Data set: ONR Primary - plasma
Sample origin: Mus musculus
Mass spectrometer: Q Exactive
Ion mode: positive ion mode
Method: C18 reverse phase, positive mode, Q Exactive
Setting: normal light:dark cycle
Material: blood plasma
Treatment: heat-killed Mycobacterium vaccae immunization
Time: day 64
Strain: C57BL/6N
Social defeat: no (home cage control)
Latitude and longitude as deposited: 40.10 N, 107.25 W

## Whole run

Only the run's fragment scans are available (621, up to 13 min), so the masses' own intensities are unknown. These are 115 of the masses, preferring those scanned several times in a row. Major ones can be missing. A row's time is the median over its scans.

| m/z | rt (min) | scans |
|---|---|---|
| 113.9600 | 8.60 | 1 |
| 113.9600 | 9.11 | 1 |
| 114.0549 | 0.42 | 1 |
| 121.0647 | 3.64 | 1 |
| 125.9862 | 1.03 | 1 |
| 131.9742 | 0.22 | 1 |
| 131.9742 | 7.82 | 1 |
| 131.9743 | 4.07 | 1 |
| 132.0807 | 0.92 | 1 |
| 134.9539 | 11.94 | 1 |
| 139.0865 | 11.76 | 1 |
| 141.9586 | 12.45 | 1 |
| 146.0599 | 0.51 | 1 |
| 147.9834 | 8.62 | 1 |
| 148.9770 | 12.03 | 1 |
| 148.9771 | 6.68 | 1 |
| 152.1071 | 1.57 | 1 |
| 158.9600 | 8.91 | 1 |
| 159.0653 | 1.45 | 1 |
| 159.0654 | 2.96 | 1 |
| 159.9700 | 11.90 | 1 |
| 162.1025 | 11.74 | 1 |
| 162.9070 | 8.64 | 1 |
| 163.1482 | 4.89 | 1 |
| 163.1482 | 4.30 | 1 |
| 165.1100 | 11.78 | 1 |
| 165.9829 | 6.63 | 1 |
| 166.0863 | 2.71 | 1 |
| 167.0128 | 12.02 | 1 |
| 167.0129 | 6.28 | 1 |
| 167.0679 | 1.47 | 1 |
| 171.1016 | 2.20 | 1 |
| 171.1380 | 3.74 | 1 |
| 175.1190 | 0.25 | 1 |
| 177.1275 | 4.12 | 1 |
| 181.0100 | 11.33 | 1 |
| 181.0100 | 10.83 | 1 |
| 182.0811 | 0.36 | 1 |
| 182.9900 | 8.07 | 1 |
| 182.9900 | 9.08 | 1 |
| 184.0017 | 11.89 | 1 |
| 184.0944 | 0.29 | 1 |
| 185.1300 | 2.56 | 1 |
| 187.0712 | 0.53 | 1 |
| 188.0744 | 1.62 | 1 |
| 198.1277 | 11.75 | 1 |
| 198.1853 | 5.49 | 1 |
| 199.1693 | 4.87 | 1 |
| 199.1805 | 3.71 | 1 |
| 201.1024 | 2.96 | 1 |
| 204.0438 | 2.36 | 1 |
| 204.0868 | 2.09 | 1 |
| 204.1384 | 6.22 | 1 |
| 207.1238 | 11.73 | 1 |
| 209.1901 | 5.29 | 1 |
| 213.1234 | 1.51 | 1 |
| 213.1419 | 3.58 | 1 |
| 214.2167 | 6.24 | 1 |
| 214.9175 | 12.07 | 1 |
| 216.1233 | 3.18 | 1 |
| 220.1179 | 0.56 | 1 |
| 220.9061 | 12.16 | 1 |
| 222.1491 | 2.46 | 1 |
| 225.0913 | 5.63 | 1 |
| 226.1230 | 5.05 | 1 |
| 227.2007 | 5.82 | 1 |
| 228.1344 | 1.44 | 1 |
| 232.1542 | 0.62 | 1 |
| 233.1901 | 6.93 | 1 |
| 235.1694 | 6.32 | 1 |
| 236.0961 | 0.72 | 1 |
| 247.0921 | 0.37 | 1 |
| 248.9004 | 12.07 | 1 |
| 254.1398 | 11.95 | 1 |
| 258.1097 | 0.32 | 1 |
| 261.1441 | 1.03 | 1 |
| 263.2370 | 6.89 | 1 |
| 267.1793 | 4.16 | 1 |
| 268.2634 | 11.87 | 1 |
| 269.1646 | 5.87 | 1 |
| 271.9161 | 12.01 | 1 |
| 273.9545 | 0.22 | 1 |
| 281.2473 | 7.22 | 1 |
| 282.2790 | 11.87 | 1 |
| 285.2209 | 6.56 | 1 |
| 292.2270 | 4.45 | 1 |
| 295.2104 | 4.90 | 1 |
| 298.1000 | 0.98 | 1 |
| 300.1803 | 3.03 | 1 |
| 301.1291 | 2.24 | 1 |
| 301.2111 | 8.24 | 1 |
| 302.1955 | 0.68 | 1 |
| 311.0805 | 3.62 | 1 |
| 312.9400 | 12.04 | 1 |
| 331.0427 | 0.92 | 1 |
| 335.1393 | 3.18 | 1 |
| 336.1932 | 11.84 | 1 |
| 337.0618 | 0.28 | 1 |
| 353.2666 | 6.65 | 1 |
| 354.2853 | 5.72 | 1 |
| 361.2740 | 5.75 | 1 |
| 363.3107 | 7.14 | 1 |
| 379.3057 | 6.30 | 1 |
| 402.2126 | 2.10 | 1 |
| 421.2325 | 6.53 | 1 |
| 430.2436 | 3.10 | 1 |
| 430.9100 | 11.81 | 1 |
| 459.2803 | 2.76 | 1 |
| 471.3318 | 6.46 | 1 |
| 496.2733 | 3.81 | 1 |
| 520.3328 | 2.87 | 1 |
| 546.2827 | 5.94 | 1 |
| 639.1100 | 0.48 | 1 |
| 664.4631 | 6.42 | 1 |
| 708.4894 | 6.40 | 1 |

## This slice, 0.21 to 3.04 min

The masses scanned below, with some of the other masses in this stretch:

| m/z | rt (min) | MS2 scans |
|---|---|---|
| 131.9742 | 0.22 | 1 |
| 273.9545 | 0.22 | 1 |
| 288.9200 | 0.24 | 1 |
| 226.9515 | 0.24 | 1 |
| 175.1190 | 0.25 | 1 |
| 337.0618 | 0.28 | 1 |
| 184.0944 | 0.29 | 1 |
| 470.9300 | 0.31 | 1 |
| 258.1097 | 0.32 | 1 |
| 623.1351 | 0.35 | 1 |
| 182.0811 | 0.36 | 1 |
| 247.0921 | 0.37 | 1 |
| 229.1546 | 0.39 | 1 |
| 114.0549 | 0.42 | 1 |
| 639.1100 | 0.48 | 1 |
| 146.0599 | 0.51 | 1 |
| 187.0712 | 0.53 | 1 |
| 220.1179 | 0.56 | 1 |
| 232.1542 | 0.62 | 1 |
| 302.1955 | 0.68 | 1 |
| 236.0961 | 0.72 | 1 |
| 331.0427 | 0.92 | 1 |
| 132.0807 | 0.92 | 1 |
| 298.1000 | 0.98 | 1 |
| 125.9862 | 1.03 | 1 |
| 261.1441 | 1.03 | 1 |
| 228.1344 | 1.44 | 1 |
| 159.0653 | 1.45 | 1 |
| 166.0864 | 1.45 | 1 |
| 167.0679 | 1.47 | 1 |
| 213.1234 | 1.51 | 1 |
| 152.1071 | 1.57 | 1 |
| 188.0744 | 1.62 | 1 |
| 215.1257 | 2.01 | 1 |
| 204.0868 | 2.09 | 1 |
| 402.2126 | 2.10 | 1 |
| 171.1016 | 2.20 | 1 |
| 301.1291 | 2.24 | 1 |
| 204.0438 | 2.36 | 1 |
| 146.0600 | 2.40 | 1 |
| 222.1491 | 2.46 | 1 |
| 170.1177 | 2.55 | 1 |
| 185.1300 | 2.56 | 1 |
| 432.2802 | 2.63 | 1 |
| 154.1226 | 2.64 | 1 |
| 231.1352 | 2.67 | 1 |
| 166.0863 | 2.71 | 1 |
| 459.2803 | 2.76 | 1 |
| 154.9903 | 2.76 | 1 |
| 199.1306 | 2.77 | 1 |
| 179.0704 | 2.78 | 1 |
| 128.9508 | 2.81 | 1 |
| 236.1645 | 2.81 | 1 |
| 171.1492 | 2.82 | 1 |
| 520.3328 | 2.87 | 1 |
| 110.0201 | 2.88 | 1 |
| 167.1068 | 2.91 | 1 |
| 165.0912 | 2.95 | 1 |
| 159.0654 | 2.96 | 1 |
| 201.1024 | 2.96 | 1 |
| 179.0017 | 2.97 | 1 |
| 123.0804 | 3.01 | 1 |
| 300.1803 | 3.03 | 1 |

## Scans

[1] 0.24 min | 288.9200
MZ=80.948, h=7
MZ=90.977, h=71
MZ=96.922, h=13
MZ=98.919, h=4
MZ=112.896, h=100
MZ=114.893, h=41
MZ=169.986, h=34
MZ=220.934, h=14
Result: Reads as inorganic or metal-containing ion. Confidence 0.80.

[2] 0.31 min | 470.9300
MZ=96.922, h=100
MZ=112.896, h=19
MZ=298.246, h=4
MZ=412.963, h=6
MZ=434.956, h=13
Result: Reads as inorganic or metal-containing ion. Confidence 0.80.

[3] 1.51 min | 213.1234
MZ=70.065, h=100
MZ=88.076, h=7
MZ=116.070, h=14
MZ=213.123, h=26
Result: Tentatively Pro-Pro, O=C(O)C1CCCN1C(=O)C1CCCN1 or a related isomer (C10H16N2O3, [M+H]+). Confidence 0.61.
Fragment ions:
- 70.065 = C4H8N+ (C6H9NO3 lost)
- 88.076 = C4H10NO+ (C6H7NO2 lost)
- 116.070 = C5H10NO2+ (C5H7NO lost)
- 213.123 = C10H17N2O3+ (precursor)

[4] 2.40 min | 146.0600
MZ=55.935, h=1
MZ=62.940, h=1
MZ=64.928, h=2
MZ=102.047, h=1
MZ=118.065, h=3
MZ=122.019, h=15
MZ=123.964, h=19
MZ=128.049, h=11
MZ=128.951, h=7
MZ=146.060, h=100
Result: Ion formula C9H8NO+; adduct and structure open.

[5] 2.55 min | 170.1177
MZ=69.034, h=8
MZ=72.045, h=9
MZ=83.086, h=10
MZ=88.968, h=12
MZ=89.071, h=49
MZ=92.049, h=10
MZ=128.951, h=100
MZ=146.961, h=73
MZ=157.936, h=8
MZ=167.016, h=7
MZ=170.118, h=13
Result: Ion formula C9H16NO2+; adduct and structure open. Much of the strong signal is not assigned to this ion.

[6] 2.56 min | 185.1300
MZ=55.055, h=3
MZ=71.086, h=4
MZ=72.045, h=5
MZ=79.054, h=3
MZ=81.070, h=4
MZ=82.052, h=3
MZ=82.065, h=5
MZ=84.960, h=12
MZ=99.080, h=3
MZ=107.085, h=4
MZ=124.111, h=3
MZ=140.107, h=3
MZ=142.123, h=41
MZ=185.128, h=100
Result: Likely formula C9H16N2O2 ([M+H]+, ion C9H17N2O2+). Confidence 0.86.
Fragment ions:
- 55.055 = C4H7+ (C5H10N2O2 lost)
- 71.086 = C5H11+ (C4H6N2O2 lost)
- 72.045 = C3H6NO+ (C6H11NO lost)
- 79.054 = C6H7+ (C3H10N2O2 lost)
- 81.070 = C6H9+ (C3H8N2O2 lost)
- 82.065 = C5H8N+ (C4H9NO2 lost)
- 99.080 = C6H11O+ (C3H6N2O lost)
- 107.085 = C8H11+ (CH6N2O2 lost)
- 124.111 = C8H14N+ (CH3NO2 lost)
- 140.107 = C8H14NO+ (CH3NO lost)
- 142.123 = C8H16NO+ (HNCO lost)
- 185.128 = C9H17N2O2+ (precursor)
Structure candidates for C9H16N2O2 [M+H]+, most likely first:
- Apronal, C=CCC(C(=O)NC(N)=O)C(C)C: 0.23
- not listed: 0.77

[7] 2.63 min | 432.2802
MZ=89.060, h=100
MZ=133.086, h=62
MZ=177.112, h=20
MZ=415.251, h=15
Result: [M+NH4]+ of C18H38O10, probably Nonaethylene glycol, OCCOCCOCCOCCOCCOCCOCCOCCOCCO. Confidence 0.88.
Fragment ions:
- 89.060 = C4H9O2+
- 133.086 = C6H13O3+
- 177.112 = C8H17O4+
Structure candidates for C18H38O10 [M+NH4]+, most likely first:
- Nonaethylene glycol, OCCOCCOCCOCCOCCOCCOCCOCCOCCO: 0.88
- not listed: 0.12

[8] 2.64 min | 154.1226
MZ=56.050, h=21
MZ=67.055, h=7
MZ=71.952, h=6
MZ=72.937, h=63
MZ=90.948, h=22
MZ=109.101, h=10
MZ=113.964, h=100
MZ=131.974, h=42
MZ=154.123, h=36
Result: Ion formula C9H16NO+; adduct and structure open. Much of the strong signal is not assigned to this ion.

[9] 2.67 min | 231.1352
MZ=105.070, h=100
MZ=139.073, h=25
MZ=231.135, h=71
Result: Tentatively 2-N-[(2-methylphenyl)methyl]-1,3,5-triazine-2,4,6-triamine, Cc1ccccc1CNc1nc(N)nc(N)n1 (C11H14N6, [M+H]+). Confidence 0.51.
Structure candidates for C11H14N6 [M+H]+, most likely first:
- 2-N-[(2-methylphenyl)methyl]-1,3,5-triazine-2,4,6-triamine, Cc1ccccc1CNc1nc(N)nc(N)n1: 0.51
- 2-N-[(4-methylphenyl)methyl]-1,3,5-triazine-2,4,6-triamine, Cc1ccc(CNc2nc(N)nc(N)n2)cc1: 0.04
- not listed: 0.45

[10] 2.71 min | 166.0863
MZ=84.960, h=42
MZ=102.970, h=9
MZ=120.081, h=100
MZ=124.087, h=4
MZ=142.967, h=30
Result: Tentatively Phenylalanine, NC(Cc1ccccc1)C(=O)O (C9H11NO2, [M+H]+). Confidence 0.66.
Fragment ions:
- 120.081 = C8H10N+ (CH2O2 lost)
Structure candidates for C9H11NO2 [M+H]+, most likely first:
- Phenylalanine, NC(Cc1ccccc1)C(=O)O: 0.66
- not listed: 0.34

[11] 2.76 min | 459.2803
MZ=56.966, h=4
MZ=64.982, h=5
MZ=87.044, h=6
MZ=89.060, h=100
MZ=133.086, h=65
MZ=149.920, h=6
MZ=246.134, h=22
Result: [M+H]+ of C20H42O11, probably decaethylene glycol, OCCOCCOCCOCCOCCOCCOCCOCCOCCOCCO. Confidence 0.89. Class: Organooxygen compounds.
Fragment ions:
- 87.044 = C4H7O2+
- 89.060 = C4H9O2+
- 133.086 = C6H13O3+
Structure candidates for C20H42O11 [M+H]+, most likely first:
- decaethylene glycol, OCCOCCOCCOCCOCCOCCOCCOCCOCCOCCO: 0.89
- not listed: 0.11

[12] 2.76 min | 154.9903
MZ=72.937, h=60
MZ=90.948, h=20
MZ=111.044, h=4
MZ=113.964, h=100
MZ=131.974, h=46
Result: Reads as inorganic or metal-containing ion. Confidence 0.80.

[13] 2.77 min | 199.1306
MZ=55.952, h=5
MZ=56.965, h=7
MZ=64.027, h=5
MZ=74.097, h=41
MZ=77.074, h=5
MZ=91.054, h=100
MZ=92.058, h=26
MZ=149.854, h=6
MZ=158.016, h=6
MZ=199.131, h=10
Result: Ion formula C14H16N+; adduct and structure open. The selected precursor is its M+1 isotope peak. Confidence 0.96.

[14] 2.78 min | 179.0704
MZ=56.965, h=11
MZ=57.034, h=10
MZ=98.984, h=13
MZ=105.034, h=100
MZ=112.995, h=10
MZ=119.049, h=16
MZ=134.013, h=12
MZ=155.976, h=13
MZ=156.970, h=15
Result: Likely formula C10H10O3 ([M+H]+, ion C10H11O3+). Confidence 0.78.
Fragment ions:
- 57.034 = C3H5O+ (C7H6O2 lost)
- 105.034 = C7H5O+ (C3H6O2 lost)
- 119.049 = C8H7O+ (C2H4O2 lost)
Structure candidates for C10H10O3 [M+H]+, most likely first:
- O=C(OCC=CO)c1ccccc1 (in silico): 0.10
- oxiran-2-ylmethyl benzoate, O=C(OCC1CO1)c1ccccc1: 0.06
- not listed: 0.84

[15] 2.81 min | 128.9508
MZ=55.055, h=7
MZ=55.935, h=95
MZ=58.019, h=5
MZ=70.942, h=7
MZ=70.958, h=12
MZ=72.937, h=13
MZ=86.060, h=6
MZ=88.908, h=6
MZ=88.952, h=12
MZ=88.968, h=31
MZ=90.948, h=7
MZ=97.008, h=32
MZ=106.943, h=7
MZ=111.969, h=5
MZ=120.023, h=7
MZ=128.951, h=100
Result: Reads as inorganic or metal-containing ion. Confidence 0.80.

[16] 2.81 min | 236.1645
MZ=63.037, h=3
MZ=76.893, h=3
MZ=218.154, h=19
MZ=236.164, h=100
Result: Likely formula C14H21NO2 ([M+H]+, ion C14H22NO2+). Confidence 0.75.
Fragment ions:
- 218.154 = C14H20NO+ (H2O lost)
- 236.164 = C14H22NO2+ (precursor)

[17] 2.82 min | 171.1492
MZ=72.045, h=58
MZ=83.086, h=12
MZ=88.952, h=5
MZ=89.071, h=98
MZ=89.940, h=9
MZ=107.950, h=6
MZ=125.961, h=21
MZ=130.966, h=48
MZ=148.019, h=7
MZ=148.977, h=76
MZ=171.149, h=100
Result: Tentatively 3-Cyclohexyl-1,1-dimethylurea, CN(C)C(=O)NC1CCCCC1 (C9H18N2O, [M+H]+). Confidence 0.60.
Fragment ions:
- 72.045 = C3H6NO+ (C6H13N lost)
- 83.086 = C6H11+ (C3H8N2O lost)
- 89.071 = C3H9N2O+ (C6H10 lost)
- 171.149 = C9H19N2O+ (precursor)
Structure candidates for C9H18N2O [M+H]+, most likely first:
- 3-Cyclohexyl-1,1-dimethylurea, CN(C)C(=O)NC1CCCCC1: 0.60
- not listed: 0.40

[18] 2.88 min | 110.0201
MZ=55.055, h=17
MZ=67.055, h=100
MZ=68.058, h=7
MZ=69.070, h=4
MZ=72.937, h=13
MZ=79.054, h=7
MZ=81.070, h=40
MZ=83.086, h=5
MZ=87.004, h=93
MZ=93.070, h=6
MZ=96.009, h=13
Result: Reads as inorganic or metal-containing ion. This scan alone may not settle the call. Confidence 0.90.

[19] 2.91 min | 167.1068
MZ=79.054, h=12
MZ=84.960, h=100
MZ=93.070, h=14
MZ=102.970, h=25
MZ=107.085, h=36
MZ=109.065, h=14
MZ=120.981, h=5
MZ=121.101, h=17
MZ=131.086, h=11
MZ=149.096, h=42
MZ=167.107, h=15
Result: Ion formula C10H15O2+; adduct and structure open. Confidence 1.00.
Fragment ions:
- 79.054 = C6H7+ (C4H8O2 lost)
- 93.070 = C7H9+ (C3H6O2 lost)
- 107.085 = C8H11+ (C2H4O2 lost)
- 109.065 = C7H9O+ (C3H6O lost)
- 121.101 = C9H13+ (CH2O2 lost)
- 131.086 = C10H11+ (2 H2O lost)
- 149.096 = C10H13O+ (H2O lost)
- 167.107 = C10H15O2+ (precursor)

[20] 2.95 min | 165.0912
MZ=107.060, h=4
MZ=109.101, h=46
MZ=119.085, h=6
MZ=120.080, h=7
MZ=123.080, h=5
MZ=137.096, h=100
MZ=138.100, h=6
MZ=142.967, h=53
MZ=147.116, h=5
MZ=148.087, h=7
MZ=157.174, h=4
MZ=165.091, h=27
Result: Tentatively Duroquinone, CC1=C(C)C(=O)C(C)=C(C)C1=O (C10H12O2, [M+H]+). Confidence 0.54.
Fragment ions:
- 109.101 = C8H13+ (C2O2 lost)
- 119.085 = C9H11+ (CH2O2 lost)
- 123.080 = C8H11O+ (C2H2O lost)
- 137.096 = C9H13O+ (CO lost)
- 165.091 = C10H13O2+ (precursor)
Structure candidates for C10H12O2 [M+H]+, most likely first:
- Duroquinone, CC1=C(C)C(=O)C(C)=C(C)C1=O: 0.54
- not listed: 0.46

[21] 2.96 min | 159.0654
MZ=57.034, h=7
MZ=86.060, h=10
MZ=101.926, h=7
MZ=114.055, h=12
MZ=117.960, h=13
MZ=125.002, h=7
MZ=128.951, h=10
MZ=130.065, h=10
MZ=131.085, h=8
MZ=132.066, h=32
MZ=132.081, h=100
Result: Best ion formula, uncertain: C7H11O4+. The call may need more than this one scan.

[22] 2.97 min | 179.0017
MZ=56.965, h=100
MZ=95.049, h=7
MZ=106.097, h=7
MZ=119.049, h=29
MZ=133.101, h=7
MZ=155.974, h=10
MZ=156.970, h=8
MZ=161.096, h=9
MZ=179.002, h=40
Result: Probably not a sample metabolite as such: calcium adduct ion, CaC7H7O3+. Confidence 0.52.

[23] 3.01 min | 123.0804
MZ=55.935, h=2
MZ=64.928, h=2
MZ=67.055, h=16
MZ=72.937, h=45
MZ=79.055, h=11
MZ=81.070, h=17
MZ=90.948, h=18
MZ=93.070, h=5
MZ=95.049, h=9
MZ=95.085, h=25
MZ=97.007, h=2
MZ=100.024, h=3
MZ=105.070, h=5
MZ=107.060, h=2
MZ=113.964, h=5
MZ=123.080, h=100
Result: Ion formula C8H11O+; adduct and structure open. Confidence 1.00.
Fragment ions:
- 67.055 = C5H7+ (C3H4O lost)
- 79.055 = C6H7+ (C2H4O lost)
- 81.070 = C6H9+ (C2H2O lost)
- 93.070 = C7H9+ (CH2O lost)
- 95.049 = C6H7O+ (C2H4 lost)
- 95.085 = C7H11+ (CO lost)
- 105.070 = C8H9+ (H2O lost)
- 123.080 = C8H11O+ (precursor)

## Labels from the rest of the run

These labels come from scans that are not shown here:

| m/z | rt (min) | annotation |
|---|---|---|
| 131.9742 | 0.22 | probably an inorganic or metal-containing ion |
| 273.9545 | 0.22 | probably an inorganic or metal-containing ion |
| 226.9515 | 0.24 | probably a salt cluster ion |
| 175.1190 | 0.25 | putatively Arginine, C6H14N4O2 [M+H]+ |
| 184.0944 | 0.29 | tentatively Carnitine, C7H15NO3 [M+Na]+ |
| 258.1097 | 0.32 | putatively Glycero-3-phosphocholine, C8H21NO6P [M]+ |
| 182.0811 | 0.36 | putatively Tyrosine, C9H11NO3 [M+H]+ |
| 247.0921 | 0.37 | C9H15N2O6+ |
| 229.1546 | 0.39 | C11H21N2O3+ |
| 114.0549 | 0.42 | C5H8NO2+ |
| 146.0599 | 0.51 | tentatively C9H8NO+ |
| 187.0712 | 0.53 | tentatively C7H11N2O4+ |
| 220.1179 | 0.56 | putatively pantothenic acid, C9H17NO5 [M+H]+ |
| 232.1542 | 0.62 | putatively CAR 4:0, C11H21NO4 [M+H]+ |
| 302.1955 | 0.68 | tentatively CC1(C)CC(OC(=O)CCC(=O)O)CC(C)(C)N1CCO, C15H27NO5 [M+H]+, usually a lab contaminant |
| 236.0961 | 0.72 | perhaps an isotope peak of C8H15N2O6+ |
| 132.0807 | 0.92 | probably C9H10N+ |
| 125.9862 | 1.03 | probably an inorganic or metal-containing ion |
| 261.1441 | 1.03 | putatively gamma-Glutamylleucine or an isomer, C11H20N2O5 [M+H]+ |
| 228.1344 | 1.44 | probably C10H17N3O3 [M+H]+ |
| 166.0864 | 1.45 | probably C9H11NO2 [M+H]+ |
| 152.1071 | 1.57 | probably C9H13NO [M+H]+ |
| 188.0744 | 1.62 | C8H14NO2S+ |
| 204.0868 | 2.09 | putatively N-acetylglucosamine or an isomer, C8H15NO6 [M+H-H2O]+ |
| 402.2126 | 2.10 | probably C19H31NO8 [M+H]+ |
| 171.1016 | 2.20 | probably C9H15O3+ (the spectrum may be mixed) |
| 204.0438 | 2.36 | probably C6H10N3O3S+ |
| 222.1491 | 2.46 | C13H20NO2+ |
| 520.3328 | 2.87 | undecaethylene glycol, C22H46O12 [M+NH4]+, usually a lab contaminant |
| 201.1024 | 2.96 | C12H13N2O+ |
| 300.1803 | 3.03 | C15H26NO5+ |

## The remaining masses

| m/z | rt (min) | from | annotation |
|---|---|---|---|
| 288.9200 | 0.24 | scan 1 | probably an inorganic or metal-containing ion |
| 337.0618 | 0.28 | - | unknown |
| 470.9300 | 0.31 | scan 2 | probably an inorganic or metal-containing ion |
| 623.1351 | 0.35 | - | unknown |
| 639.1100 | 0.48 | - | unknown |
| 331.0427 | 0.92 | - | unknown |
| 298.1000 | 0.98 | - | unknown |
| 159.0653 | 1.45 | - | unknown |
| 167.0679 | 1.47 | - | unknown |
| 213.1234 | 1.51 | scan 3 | tentatively Pro-Pro or an isomer, C10H16N2O3 [M+H]+ |
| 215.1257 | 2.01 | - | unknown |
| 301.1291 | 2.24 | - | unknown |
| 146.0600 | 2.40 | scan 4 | probably C9H8NO+ |
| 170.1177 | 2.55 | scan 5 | probably C9H16NO2+ (the spectrum may be mixed) |
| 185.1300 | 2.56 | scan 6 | probably C9H16N2O2 [M+H]+ |
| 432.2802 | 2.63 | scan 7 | likely Nonaethylene glycol, C18H38O10 [M+NH4]+, usually a lab contaminant |
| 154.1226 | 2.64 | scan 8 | probably C9H16NO+ (the spectrum may be mixed) |
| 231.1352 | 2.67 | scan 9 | tentatively 2-N-[(2-methylphenyl)methyl]-1,3,5-triazine-2,4,6-triamine, C11H14N6 [M+H]+ |
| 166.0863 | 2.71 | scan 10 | tentatively Phenylalanine, C9H11NO2 [M+H]+ |
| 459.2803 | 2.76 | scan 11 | likely decaethylene glycol, C20H42O11 [M+H]+, usually a lab contaminant |
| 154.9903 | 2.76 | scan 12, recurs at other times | probably an inorganic or metal-containing ion (perhaps background, or a peak's tail) |
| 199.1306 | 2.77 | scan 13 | perhaps an isotope peak of C14H16N+ |
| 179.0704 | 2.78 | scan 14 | probably C10H10O3 [M+H]+ |
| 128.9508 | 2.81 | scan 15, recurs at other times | probably an inorganic or metal-containing ion (perhaps background, or a peak's tail) |
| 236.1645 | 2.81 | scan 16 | probably C14H21NO2 [M+H]+ |
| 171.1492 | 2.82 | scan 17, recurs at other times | tentatively 3-Cyclohexyl-1,1-dimethylurea, C9H18N2O [M+H]+ (perhaps background, or a peak's tail) |
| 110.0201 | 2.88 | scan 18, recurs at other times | probably an inorganic or metal-containing ion (perhaps background, or a peak's tail) |
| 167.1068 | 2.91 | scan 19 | C10H15O2+ |
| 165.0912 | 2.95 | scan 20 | tentatively Duroquinone, C10H12O2 [M+H]+ |
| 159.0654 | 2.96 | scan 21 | tentatively C7H11O4+ |
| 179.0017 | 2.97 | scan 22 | probably a calcium adduct ion |
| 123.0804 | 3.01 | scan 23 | C8H11O+ |